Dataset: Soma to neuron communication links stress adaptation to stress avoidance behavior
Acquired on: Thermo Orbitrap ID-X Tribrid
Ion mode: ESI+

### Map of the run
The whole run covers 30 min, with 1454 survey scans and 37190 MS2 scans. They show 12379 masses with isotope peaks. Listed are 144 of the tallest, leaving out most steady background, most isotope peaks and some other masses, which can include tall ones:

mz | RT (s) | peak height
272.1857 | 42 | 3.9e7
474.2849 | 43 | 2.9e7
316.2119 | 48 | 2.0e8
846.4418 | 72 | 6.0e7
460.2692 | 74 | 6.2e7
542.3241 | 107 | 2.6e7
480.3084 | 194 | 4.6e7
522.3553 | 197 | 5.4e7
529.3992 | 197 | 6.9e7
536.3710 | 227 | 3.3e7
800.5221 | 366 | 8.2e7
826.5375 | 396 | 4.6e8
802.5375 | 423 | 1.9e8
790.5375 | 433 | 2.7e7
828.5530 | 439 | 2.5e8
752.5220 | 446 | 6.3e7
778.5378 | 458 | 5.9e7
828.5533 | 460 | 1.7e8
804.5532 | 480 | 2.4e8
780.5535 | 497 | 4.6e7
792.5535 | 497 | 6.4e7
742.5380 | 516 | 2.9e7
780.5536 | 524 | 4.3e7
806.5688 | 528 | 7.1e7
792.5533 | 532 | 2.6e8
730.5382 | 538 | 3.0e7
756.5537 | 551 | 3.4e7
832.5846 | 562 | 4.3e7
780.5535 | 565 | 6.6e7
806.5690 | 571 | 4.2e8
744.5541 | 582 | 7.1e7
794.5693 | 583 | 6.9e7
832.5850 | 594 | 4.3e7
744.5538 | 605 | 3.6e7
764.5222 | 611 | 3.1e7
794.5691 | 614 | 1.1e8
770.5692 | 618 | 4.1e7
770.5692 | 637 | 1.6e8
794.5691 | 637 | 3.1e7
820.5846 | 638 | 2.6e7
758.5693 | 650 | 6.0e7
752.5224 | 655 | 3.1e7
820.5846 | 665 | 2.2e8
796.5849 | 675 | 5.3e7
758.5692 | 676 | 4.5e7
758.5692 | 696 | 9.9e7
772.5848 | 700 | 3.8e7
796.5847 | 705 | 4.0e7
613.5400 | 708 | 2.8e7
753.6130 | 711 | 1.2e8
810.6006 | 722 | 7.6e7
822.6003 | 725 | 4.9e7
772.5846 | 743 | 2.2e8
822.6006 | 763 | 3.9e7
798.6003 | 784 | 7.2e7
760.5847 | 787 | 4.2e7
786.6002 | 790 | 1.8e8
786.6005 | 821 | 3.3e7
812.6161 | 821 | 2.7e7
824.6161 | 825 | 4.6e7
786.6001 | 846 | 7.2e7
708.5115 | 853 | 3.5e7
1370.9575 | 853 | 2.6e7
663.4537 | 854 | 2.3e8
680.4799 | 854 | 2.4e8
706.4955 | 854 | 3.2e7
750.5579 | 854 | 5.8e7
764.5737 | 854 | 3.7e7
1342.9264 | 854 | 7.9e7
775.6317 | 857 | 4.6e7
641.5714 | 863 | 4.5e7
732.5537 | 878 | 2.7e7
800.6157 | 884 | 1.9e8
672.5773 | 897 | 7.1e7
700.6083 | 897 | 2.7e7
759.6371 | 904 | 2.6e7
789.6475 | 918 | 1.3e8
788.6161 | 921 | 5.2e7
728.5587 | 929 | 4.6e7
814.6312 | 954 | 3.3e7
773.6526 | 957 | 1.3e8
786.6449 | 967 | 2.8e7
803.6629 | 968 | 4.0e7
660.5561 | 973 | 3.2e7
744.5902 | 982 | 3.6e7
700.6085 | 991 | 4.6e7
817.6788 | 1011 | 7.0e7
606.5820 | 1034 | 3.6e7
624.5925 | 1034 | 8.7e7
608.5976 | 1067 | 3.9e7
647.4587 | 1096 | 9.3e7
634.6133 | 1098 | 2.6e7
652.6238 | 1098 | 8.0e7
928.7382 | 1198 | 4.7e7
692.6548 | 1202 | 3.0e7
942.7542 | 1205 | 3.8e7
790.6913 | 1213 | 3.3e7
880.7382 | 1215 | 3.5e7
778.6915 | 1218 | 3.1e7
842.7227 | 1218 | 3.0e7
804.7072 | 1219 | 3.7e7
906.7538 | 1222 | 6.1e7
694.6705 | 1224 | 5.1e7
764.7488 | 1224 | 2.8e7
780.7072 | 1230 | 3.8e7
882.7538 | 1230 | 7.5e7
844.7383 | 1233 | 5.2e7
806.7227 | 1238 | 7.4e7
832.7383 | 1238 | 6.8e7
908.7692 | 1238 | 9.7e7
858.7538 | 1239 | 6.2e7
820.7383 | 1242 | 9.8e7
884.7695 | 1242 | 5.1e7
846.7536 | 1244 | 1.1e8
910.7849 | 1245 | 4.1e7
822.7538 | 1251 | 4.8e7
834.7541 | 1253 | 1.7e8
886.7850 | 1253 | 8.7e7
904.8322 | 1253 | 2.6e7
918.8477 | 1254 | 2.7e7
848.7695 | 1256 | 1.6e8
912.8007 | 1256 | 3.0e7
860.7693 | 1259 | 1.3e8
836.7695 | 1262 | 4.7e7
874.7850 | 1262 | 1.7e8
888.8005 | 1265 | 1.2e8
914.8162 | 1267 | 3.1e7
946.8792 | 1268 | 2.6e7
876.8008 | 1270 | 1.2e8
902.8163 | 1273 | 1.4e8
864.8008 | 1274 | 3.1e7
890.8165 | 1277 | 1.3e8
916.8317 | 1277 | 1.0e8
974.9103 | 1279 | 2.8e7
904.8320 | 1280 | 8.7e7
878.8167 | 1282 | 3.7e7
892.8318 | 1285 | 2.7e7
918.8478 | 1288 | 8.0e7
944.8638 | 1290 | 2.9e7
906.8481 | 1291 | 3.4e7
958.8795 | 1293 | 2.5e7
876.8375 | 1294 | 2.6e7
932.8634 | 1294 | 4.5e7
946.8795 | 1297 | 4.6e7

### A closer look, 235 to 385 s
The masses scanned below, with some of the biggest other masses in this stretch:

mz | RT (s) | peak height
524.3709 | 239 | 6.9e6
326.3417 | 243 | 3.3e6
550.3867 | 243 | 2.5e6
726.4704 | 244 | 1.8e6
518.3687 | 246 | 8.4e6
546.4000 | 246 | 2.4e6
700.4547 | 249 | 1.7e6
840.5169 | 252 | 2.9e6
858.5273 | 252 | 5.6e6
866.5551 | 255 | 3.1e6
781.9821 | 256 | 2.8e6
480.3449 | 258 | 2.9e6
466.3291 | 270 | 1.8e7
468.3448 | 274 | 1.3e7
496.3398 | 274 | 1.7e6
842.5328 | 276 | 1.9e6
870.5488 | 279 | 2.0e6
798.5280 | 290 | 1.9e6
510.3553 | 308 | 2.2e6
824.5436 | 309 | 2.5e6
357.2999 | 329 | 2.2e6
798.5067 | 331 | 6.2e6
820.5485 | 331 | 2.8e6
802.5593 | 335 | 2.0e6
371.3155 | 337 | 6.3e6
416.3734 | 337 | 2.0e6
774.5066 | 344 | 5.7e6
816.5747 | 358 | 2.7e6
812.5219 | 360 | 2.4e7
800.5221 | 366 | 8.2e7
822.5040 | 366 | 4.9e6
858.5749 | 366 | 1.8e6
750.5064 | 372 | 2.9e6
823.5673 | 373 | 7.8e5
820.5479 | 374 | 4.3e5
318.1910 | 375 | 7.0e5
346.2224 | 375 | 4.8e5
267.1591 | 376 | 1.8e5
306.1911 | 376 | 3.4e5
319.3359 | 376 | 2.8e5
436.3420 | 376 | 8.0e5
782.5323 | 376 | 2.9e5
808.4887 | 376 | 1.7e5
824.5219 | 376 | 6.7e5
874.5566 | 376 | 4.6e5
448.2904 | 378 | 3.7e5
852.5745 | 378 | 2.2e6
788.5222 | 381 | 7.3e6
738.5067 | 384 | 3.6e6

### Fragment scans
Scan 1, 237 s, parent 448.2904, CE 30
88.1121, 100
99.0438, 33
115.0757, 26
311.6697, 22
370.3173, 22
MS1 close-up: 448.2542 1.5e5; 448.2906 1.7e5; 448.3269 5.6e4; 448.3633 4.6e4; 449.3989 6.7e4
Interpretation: Small ions: 99.0438 C5H7O2+, 88.1121 C5H14N+. Ranked ion formulas (unconfirmed): C22H42NO8+, score 0.42. The spectrum may be mixed.

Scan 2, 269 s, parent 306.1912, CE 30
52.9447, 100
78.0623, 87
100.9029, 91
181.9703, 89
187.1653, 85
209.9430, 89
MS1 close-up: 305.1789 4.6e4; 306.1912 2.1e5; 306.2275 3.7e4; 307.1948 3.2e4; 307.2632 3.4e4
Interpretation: Ion formula C14H28NO6+; adduct and structure open. This scan alone may not settle the call. Much of the strong signal is not assigned to this ion.

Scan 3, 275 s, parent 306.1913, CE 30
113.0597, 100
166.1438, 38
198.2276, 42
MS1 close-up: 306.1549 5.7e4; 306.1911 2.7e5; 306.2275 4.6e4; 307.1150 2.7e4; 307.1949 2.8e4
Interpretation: Ion formula probably C14H28NO6+. This scan alone may not settle the call. (p = 0.83).
Assigned peaks:
  m/z 113.0597 C6H9O2+

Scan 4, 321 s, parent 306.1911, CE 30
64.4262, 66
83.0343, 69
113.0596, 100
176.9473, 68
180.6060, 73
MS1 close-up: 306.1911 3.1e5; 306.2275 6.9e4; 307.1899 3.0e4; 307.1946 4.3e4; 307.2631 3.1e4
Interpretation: Ion formula probably C14H28NO6+. This scan alone may not settle the call. Much of the strong signal is not assigned to this ion.

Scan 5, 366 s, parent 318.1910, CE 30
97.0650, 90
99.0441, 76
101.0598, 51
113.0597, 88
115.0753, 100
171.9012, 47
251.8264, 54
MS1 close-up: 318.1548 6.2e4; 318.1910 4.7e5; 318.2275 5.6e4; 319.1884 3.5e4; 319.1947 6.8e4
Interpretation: Ion formula probably C15H28NO6+. (p = 0.87).
Assigned peaks:
  m/z 115.0753 C6H11O2+
  m/z 113.0597 C6H9O2+
  m/z 101.0598 C5H9O2+
  m/z 99.0441 C5H7O2+
  m/z 97.0650 C6H9O+

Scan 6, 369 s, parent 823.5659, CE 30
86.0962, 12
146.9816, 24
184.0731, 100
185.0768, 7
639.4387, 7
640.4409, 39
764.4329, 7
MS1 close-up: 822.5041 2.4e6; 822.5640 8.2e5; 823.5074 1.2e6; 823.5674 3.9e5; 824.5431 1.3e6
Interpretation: Likely the lipid PC 38:6;O (C46H80NO9P, [M+H]+). What was isolated is the M+1 isotope of that ion. (p = 0.82) The spectrum may be mixed.

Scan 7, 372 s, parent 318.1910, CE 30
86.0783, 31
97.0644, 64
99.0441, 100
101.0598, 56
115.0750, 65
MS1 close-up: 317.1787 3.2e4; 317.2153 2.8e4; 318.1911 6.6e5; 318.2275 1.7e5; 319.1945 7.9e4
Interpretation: Ion formula probably C15H28NO6+. (p = 0.80).
Assigned peaks:
  m/z 115.0750 C6H11O2+
  m/z 101.0598 C5H9O2+
  m/z 99.0441 C5H7O2+
  m/z 97.0644 C6H9O+

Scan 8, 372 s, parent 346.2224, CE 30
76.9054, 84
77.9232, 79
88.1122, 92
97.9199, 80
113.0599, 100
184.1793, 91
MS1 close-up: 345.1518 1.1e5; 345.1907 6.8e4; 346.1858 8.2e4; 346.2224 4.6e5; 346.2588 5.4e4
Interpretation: Ion formula probably C17H32NO6+. This scan alone may not settle the call. Much of the strong signal is not assigned to this ion.

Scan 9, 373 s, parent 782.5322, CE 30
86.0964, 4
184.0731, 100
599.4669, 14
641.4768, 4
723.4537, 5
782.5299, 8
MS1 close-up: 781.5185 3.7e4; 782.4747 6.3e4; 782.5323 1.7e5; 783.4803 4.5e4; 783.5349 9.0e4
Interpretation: Ion formula probably C43H77NO9P+.
Assigned peaks:
  m/z 782.5299 precursor
  m/z 641.4768 C40H65O6+
  m/z 599.4669 C38H63O5+
  m/z 184.0731 C5H15NO4P+
  m/z 86.0964 C5H12N+

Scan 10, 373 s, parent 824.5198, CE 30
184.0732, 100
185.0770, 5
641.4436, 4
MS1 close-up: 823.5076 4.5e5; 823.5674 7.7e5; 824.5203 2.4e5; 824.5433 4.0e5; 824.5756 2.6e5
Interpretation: Ion formula probably C46H76NNaO8P+. (p = 0.85) Likely class: Glycerophospholipids. This scan alone may not settle the call. The spectrum may be mixed.

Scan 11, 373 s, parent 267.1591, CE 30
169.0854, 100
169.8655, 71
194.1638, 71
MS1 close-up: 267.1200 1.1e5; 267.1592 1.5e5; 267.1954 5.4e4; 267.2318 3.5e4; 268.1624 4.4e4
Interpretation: Ion formula probably C15H23O4+. The spectrum may be mixed.

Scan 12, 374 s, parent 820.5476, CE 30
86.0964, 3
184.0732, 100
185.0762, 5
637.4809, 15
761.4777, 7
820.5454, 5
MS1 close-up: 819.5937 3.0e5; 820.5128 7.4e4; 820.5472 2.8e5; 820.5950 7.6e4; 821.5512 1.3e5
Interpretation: Likely the lipid PC 38:7;O (C46H78NO9P, [M+H]+). (p = 0.87).
Assigned peaks:
  m/z 820.5454 precursor
  m/z 184.0732 C5H15NO4P+

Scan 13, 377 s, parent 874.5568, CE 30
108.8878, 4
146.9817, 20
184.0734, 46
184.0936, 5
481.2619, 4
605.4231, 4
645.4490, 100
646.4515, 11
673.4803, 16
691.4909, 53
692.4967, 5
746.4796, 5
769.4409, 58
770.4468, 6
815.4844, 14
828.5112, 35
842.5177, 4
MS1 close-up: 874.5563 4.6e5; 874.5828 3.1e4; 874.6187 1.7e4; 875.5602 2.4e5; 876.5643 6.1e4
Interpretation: Ion formula C47H82NNaO10P+; adduct and structure open. This ion alone may not settle the call. (p = 0.96).
Assigned peaks:
  m/z 828.5112 C45H76NNaO9P+ (C2H6O lost)
  m/z 184.0936 C7H15NNaO3+
  m/z 146.9817 C2H5NaO4P+

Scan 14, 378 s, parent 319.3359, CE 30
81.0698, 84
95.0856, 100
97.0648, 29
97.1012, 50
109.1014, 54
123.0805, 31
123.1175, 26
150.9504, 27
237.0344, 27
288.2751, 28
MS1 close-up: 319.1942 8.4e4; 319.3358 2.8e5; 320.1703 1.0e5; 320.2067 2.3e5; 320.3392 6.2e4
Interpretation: Ion formula C23H43+; adduct and structure open. (p = 0.99).
Assigned peaks:
  m/z 123.1175 C9H15+
  m/z 109.1014 C8H13+
  m/z 97.1012 C7H13+
  m/z 95.0856 C7H11+
  m/z 81.0698 C6H9+

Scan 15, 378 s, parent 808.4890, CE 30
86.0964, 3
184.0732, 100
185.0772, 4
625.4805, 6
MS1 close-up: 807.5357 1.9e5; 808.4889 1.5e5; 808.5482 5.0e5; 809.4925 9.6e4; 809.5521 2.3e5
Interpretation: Ion formula C45H72NNaO8P+; adduct and structure open. (p = 0.91) Likely class: Glycerophospholipids. This ion alone may not settle the call.

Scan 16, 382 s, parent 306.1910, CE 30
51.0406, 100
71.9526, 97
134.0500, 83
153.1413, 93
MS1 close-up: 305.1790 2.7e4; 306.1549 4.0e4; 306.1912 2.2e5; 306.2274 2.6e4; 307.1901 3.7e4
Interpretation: Ion formula C14H28NO6+; adduct and structure open. This scan alone may not settle the call. Much of the strong signal is not assigned to this ion.

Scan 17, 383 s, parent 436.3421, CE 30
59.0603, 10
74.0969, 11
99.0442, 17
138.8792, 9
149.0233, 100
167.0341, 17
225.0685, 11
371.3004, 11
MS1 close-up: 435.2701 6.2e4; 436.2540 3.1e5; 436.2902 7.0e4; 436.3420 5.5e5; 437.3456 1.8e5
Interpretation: Ion C26H46NO4+, likely [M+NH4]+ of C26H42O4; structure open. (p = 0.92). Likely class: Benzene and substituted derivatives.
Assigned peaks:
  m/z 167.0341 C8H7O4+
  m/z 149.0233 C8H5O3+
  m/z 99.0442 C5H7O2+

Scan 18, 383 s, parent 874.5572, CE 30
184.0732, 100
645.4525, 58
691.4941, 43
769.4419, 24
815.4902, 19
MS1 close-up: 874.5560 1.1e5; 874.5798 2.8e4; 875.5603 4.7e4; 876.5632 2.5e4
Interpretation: Ion formula C47H82NNaO10P+; adduct and structure open. This ion alone may not settle the call. (p = 0.96)

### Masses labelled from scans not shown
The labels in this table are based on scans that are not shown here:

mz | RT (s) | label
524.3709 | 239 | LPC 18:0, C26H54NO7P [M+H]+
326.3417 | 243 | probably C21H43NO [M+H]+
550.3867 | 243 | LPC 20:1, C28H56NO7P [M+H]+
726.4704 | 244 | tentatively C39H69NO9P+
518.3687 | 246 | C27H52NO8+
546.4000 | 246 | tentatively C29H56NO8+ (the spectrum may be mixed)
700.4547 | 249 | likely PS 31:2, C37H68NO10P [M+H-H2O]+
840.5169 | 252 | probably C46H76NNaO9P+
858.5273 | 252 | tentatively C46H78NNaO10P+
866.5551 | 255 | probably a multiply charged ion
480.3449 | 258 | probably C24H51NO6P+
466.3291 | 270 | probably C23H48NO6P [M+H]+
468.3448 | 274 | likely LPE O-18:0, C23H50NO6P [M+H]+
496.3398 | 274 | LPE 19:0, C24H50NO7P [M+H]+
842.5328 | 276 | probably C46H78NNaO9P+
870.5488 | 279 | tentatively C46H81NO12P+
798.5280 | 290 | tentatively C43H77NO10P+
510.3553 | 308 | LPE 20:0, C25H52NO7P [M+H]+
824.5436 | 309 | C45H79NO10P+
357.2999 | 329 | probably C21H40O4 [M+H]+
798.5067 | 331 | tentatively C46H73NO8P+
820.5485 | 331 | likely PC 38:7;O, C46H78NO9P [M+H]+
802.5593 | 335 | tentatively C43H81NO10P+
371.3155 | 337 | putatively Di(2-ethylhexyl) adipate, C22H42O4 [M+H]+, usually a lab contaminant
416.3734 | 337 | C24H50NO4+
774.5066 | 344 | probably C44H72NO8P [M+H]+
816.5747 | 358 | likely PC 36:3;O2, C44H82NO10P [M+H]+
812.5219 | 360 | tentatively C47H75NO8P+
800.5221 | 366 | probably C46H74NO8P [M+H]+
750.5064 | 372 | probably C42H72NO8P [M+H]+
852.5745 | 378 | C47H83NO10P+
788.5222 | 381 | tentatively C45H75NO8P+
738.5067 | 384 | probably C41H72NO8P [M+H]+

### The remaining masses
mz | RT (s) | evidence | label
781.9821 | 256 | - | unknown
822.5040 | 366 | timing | probably [M+Na]+ of the molecule that gives 800.5221 (C46H74NO8P)
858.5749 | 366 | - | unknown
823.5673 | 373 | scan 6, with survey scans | probably an isotope peak of 822.5641
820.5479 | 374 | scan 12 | likely PC 38:7;O, C46H78NO9P [M+H]+
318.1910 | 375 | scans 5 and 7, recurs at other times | tentatively C15H28NO6+ (perhaps background, or a peak's tail)
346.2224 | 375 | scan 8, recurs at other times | tentatively C17H32NO6+ (the spectrum may be mixed) (perhaps background, or a peak's tail)
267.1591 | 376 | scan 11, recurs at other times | tentatively C15H23O4+ (the spectrum may be mixed) (perhaps background, or a peak's tail)
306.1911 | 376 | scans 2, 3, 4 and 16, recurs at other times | probably C14H28NO6+ (the spectrum may be mixed) (perhaps background, or a peak's tail)
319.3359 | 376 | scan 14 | C23H43+
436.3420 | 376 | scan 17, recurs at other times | probably C26H42O4 [M+NH4]+ (perhaps background, or a peak's tail)
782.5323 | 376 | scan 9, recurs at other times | tentatively C43H77NO9P+ (perhaps background, or a peak's tail)
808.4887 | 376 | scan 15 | probably C45H72NNaO8P+
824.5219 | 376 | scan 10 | tentatively C46H76NNaO8P+ (the spectrum may be mixed)
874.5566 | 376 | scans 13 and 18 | probably C47H82NNaO10P+
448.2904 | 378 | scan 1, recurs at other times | unknown (perhaps background, or a peak's tail)

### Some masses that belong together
- At 366 s, 2 masses probably come from one molecule, C46H74NO8P: 800.5221 [M+H]+ and 822.5040 [M+Na]+.